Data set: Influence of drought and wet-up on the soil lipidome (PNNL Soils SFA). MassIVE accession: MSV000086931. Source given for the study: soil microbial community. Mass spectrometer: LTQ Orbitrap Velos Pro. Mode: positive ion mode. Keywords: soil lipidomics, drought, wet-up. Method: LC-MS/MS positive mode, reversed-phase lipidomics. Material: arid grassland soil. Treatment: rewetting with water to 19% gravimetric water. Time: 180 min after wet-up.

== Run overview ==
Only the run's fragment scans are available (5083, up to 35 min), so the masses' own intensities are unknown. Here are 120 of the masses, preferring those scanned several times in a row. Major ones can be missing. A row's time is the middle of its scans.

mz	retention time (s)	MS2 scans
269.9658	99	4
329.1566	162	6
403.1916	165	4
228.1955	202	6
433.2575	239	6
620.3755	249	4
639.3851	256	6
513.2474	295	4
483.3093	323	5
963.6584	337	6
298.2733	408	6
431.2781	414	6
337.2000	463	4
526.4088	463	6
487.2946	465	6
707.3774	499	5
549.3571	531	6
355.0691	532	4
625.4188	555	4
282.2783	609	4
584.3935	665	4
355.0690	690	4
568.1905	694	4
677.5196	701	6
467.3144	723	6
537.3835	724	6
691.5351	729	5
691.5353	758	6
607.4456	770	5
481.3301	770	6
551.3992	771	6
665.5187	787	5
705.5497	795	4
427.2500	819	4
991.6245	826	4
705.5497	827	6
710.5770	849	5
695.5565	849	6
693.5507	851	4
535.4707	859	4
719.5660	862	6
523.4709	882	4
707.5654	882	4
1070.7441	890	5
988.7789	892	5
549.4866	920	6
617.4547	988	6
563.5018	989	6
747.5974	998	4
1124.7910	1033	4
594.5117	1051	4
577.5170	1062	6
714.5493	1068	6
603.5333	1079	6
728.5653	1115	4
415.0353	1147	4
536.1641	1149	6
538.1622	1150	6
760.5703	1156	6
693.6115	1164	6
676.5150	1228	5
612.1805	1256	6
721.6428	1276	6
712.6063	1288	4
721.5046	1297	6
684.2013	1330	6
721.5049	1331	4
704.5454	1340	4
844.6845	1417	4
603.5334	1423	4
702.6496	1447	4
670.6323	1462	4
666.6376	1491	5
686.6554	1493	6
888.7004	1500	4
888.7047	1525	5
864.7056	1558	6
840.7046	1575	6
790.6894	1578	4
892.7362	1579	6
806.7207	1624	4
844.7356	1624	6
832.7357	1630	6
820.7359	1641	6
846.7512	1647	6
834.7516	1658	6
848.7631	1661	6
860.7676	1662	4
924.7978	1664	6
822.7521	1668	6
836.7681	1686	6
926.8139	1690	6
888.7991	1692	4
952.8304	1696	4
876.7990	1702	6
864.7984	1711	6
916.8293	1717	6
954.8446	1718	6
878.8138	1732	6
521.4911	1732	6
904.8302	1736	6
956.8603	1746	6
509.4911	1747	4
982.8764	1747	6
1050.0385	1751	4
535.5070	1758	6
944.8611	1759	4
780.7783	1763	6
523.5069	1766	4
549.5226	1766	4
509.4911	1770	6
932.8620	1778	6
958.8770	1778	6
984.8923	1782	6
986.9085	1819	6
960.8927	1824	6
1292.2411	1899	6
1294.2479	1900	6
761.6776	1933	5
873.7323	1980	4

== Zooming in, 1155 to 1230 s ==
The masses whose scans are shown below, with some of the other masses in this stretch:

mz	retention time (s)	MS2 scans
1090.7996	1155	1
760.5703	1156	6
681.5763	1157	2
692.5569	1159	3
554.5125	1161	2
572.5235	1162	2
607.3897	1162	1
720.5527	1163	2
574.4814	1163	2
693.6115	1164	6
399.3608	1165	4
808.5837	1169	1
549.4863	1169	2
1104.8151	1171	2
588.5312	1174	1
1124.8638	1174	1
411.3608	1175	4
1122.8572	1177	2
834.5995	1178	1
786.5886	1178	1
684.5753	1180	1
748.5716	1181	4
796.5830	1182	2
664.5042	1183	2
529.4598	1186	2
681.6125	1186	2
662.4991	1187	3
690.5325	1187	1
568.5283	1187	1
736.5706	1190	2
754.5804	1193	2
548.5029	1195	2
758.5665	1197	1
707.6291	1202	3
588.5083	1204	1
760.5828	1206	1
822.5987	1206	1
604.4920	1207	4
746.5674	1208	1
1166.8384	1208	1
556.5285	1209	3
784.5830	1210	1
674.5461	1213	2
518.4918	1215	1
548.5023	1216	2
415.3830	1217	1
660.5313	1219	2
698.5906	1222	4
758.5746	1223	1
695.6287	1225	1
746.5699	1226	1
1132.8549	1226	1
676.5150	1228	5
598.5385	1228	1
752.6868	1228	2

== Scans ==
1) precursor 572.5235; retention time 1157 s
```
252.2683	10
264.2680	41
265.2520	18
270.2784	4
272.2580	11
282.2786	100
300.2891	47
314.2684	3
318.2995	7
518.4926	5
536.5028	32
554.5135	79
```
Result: A weak lead: Cer 34:0;O4, C34H69NO5, [M+H]+. Estimated probability 0.56.
Peak assignments:
252.2683 C17H34N+
264.2680 C18H34N+
265.2520 C18H33O+
272.2580 C16H34NO2+
282.2786 C18H36NO+
300.2891 C18H38NO2+
318.2995 C18H40NO3+
518.4926 C34H64NO2+ (3 H2O lost)
536.5028 C34H66NO3+ (2 H2O lost)
554.5135 C34H68NO4+ (H2O lost)

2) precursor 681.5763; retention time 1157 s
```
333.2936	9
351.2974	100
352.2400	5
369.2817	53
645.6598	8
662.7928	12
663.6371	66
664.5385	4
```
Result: Ion formula C40H77N2O6+; adduct and structure open. This scan alone may not settle the call.

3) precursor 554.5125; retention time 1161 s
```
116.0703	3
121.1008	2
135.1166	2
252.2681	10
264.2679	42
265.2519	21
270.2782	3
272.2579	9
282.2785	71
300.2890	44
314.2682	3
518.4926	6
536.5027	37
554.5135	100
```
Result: A weak lead: Cer 34:1;O3, C34H67NO4, [M+H]+. Estimated probability 0.50.
Peak assignments:
252.2681 C17H34N+
264.2679 C18H34N+
265.2519 C18H33O+
270.2782 C17H36NO+
272.2579 C16H34NO2+
282.2785 C18H36NO+
300.2890 C18H38NO2+
518.4926 C34H64NO2+ (2 H2O lost)
536.5027 C34H66NO3+ (H2O lost)
554.5135 precursor

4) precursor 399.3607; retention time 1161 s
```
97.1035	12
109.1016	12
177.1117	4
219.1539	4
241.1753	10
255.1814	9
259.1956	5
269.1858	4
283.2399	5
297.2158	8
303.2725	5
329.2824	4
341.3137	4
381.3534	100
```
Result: Tentative composition C28H47O+.

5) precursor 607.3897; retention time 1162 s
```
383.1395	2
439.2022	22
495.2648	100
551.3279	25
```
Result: Likely formula C38H55O4P ([M+H]+, ion C38H56O4P+). Estimated probability 0.88. Likely class: Organic phosphoric acids and derivatives.
Peak assignments:
439.2022 C26H32O4P+
495.2648 C30H40O4P+
551.3279 C34H48O4P+ (C4H8 lost)
Structure candidates for C38H55O4P [M+H]+, most likely first:
CC(C)(C)c1ccc(OP(=O)(Oc2ccc(C(C)(C)C)cc2C(C)(C)C)Oc2ccc(C(C)(C)C)cc2C(C)(C)C)cc1 (in silico), p=16%
(2-tert-butylphenyl) bis(2,4-ditert-butylphenyl) phosphate, CC(C)(C)c1ccc(OP(=O)(Oc2ccccc2C(C)(C)C)Oc2ccc(C(C)(C)C)cc2C(C)(C)C)c(C(C)(C)C)c1, p=4%
none of these, p=80%

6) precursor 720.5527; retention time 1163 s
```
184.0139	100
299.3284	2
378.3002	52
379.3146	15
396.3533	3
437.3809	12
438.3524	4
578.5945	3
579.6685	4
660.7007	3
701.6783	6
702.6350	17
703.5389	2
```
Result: Ion formula C39H79NO8P+; adduct and structure open. This scan alone may not settle the call.

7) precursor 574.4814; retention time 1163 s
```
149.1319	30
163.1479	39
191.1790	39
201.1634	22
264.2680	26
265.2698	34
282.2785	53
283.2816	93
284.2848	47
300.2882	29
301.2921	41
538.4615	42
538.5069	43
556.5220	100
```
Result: Likely formula C36H63NO4 ([M+H]+, ion C36H64NO4+). Estimated probability 0.91. Likely class: Prenol lipids.
Peak assignments:
149.1319 C11H17+
163.1479 C12H19+
191.1790 C14H23+
201.1634 C15H21+
264.2680 C18H34N+
282.2785 C18H36NO+
300.2882 C18H38NO2+
538.4615 C36H60NO2+ (2 H2O lost)
Structure candidates for C36H63NO4 [M+H]+, most likely first:
CC(CCC(O)C(O)C(O)CNC=O)C1CCC2(C)C1CCC1(C)C2CCC2C3(C)CCCC(C)(C)C3CCC21C (in silico), p=12%
CC(CCC(O)C(O)C(CN)OC=O)C1CCC2(C)C1CCC1(C)C2CCC2C3(C)CCCC(C)(C)C3CCC21C, p=5%
none of these, p=83%

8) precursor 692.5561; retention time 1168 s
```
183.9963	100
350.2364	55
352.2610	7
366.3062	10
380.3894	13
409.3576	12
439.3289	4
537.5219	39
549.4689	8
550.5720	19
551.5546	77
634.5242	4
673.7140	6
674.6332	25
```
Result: Tentative composition C38H79NO7P+. This scan alone may not settle the call. Estimated probability 0.78.
Peak assignments:
380.3894 C25H50NO+
537.5219 C35H69O3+

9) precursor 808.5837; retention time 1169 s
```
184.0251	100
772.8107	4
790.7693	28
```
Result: Tentative composition C46H83NO8P+.

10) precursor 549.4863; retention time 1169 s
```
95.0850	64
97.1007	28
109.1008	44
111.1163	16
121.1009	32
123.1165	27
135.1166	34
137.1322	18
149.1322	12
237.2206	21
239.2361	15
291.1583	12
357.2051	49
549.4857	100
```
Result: Small ions: 149.1322 C11H17+, 137.1322 C10H17+, 135.1166 C10H15+, 123.1165 C9H15+, 121.1009 C9H13+, 111.1163 C8H15+, 109.1008 C8H13+, 97.1007 C7H13+, 95.0850 C7H11+. No confident formula. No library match.

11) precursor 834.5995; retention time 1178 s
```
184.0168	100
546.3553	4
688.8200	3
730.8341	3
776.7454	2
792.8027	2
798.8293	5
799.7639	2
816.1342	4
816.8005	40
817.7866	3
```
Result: Tentative composition C48H85NO8P+. This scan alone may not settle the call.

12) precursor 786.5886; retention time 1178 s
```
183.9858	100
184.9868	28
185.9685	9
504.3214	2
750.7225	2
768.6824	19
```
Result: Tentative composition C44H83NO8P+. The selected precursor is its M+2 isotope peak.

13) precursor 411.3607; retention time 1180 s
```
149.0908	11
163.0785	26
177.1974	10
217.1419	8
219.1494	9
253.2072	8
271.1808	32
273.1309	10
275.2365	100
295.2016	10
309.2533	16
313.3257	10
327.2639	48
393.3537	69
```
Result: Tentative composition C29H47O+.

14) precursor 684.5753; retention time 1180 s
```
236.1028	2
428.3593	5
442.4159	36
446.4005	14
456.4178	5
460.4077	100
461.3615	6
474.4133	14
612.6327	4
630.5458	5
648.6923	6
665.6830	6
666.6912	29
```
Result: Ion formula C40H78NO7+; adduct and structure open. This scan alone may not settle the call.

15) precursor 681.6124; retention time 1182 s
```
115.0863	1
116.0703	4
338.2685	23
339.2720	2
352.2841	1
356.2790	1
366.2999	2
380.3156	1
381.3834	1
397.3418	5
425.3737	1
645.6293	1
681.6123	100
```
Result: Tentative composition C41H81N2O5+. Estimated probability 0.53.
Peak assignments:
116.0703 C5H10NO2+
338.2685 C20H36NO3+
356.2790 C20H38NO4+
366.2999 C22H40NO3+
380.3156 C23H42NO3+
397.3418 C23H45N2O3+
681.6123 precursor
Structure candidates for C41H80N2O5 [M+H]+, most likely first:
CCCCCCCCCCCCCCCCCC(=O)OC(CCCCCCCCC)CCCCCCCC(=O)NC(CCCN)C(=O)O, p=24%
CCCCCCCCCCCCCCCCCC(=O)OC(CCCCCCCCCCCCCCC)CC(=O)NC(CCCN)C(=O)O, p=11%
5-amino-2-(9-hexadecanoyloxyicosanoylamino)pentanoic acid, CCCCCCCCCCCCCCCC(=O)OC(CCCCCCCCCCC)CCCCCCCC(=O)NC(CCCN)C(=O)O, p=6%
none of these, p=59%

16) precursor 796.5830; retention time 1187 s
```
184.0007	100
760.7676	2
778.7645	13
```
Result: Tentative composition C45H83NO8P+.
Peak assignments:
184.0007 C3H7NO6P+

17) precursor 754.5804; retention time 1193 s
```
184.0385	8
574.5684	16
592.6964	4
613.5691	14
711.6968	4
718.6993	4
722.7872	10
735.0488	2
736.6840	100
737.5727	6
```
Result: Tentative composition C43H80NO9+. Another ion of the same compound would help confirm this. Some main peaks are unassigned, so the spectrum may be mixed.

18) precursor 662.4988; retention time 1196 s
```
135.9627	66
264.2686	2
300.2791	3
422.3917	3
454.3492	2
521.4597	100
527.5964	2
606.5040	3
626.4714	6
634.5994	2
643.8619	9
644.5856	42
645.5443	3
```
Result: Likely inorganic or metal-containing ion. This scan alone may not settle the call. Estimated probability 0.78.

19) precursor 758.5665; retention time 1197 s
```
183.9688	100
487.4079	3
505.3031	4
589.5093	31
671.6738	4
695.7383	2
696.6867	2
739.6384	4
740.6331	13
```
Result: Ion formula C42H81NO8P+; adduct and structure open. This scan alone may not settle the call. Some main peaks are unassigned, so the spectrum may be mixed.

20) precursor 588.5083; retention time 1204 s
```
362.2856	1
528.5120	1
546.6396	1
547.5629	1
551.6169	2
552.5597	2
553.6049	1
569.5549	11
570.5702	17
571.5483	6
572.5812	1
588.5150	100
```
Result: Likely inorganic or metal-containing ion. This scan alone may not settle the call. Estimated probability 0.78.

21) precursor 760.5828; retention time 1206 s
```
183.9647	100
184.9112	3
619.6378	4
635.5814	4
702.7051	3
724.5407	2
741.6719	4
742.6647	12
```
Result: Tentative composition C42H83NO8P+. This scan alone may not settle the call.

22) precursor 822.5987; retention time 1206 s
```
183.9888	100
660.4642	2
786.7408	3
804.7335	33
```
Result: Tentative composition C47H85NO8P+. This scan alone may not settle the call.

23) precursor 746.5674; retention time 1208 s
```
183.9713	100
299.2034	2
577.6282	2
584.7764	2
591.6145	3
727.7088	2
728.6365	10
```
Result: Tentative composition C41H81NO8P+. This scan alone may not settle the call. Some main peaks are unassigned, so the spectrum may be mixed.

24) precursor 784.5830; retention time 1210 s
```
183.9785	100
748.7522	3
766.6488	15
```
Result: Likely the lipid PC 36:3 (C44H82NO8P, [M+H]+). Estimated probability 0.71.

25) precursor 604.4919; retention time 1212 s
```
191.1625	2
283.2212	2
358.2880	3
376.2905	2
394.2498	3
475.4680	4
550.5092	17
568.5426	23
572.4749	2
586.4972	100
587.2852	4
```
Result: Ion formula C37H66NO5+; adduct and structure open. This scan alone may not settle the call. Some main peaks are unassigned, so the spectrum may be mixed.

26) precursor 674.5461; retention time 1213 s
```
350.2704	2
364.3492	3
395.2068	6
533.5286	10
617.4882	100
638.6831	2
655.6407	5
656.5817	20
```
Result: Tentative composition C38H77NO6P+. This scan alone may not settle the call. Estimated probability 0.81.
Peak assignments:
533.5286 C36H69O2+
617.4882 C35H70O6P+ (C3H7N lost)

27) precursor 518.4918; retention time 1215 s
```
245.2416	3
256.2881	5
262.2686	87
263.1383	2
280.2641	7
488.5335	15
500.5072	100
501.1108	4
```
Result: Tentative composition C34H64NO2+. This scan alone may not settle the call. Some main peaks are unassigned, so the spectrum may be mixed.

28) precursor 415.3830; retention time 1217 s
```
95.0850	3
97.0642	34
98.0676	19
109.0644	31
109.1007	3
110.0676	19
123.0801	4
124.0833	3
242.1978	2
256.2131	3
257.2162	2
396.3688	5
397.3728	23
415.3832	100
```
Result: Losses from the precursor: H2O to 397.3728. Small ions: 109.1007 C8H13+, 95.0850 C7H11+. No confident formula. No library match.

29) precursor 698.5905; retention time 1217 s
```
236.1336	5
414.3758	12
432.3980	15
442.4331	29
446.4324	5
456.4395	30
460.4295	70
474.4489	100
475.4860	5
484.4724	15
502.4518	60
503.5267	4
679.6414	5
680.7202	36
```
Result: Ion formula C41H80NO7+; adduct and structure open. This scan alone may not settle the call.

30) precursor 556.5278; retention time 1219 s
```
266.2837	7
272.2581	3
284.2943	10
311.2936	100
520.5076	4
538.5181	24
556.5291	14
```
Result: Likely formula C34H69NO4 ([M+H]+, ion C34H70NO4+). Estimated probability 0.74. Likely class: Sphingolipids.
Peak assignments:
266.2837 C18H36N+
284.2943 C18H38NO+
311.2936 C20H39O2+
538.5181 C34H68NO3+ (H2O lost)
556.5291 precursor

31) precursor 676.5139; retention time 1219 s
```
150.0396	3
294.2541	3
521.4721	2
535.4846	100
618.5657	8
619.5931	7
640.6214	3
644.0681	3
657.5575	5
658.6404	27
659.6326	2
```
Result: Likely inorganic or metal-containing ion. This scan alone may not settle the call. Estimated probability 0.78.

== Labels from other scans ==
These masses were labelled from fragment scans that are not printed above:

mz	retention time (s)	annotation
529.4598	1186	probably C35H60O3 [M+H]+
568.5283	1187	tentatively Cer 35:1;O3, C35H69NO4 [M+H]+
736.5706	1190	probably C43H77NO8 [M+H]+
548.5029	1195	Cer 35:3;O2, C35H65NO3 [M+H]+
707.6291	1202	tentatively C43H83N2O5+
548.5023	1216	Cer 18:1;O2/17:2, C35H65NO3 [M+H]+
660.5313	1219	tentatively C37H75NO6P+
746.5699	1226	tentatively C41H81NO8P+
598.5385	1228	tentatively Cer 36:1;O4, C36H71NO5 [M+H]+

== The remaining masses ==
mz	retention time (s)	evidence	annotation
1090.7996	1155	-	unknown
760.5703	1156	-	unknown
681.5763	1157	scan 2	probably C40H77N2O6+
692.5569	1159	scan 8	tentatively C38H79NO7P+
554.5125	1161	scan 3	tentatively Cer 34:1;O3, C34H67NO4 [M+H]+
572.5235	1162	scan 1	tentatively Cer 34:0;O4, C34H69NO5 [M+H]+
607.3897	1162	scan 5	probably C38H55O4P [M+H]+
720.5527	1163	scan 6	probably C39H79NO8P+
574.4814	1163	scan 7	probably C36H63NO4 [M+H]+
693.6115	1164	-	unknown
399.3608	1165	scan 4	tentatively C28H47O+
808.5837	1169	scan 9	tentatively C46H83NO8P+
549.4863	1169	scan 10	unknown
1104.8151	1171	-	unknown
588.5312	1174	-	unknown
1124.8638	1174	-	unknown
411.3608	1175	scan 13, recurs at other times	tentatively C29H47O+ (perhaps background, or a peak's tail)
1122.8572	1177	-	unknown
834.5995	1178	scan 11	tentatively C48H85NO8P+
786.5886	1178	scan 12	perhaps an isotope peak of C44H83NO8P+
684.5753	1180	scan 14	probably C40H78NO7+
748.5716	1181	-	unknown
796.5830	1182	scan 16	tentatively C45H83NO8P+
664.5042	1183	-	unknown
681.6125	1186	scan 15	tentatively C41H81N2O5+
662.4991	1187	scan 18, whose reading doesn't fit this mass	unknown
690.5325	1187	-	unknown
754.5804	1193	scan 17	tentatively C43H80NO9+ (the spectrum may be mixed)
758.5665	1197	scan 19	probably C42H81NO8P+ (the spectrum may be mixed)
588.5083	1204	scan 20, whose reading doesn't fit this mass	unknown
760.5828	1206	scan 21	tentatively C42H83NO8P+
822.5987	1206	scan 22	tentatively C47H85NO8P+
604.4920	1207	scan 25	probably C37H66NO5+ (the spectrum may be mixed)
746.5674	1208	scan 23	tentatively C41H81NO8P+ (the spectrum may be mixed)
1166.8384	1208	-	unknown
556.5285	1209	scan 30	probably C34H69NO4 [M+H]+
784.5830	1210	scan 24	likely PC 36:3, C44H82NO8P [M+H]+
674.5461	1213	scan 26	tentatively C38H77NO6P+
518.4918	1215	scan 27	tentatively C34H64NO2+ (the spectrum may be mixed)
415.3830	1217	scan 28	unknown
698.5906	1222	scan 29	probably C41H80NO7+
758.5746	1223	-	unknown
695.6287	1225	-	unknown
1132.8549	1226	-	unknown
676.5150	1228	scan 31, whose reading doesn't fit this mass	unknown
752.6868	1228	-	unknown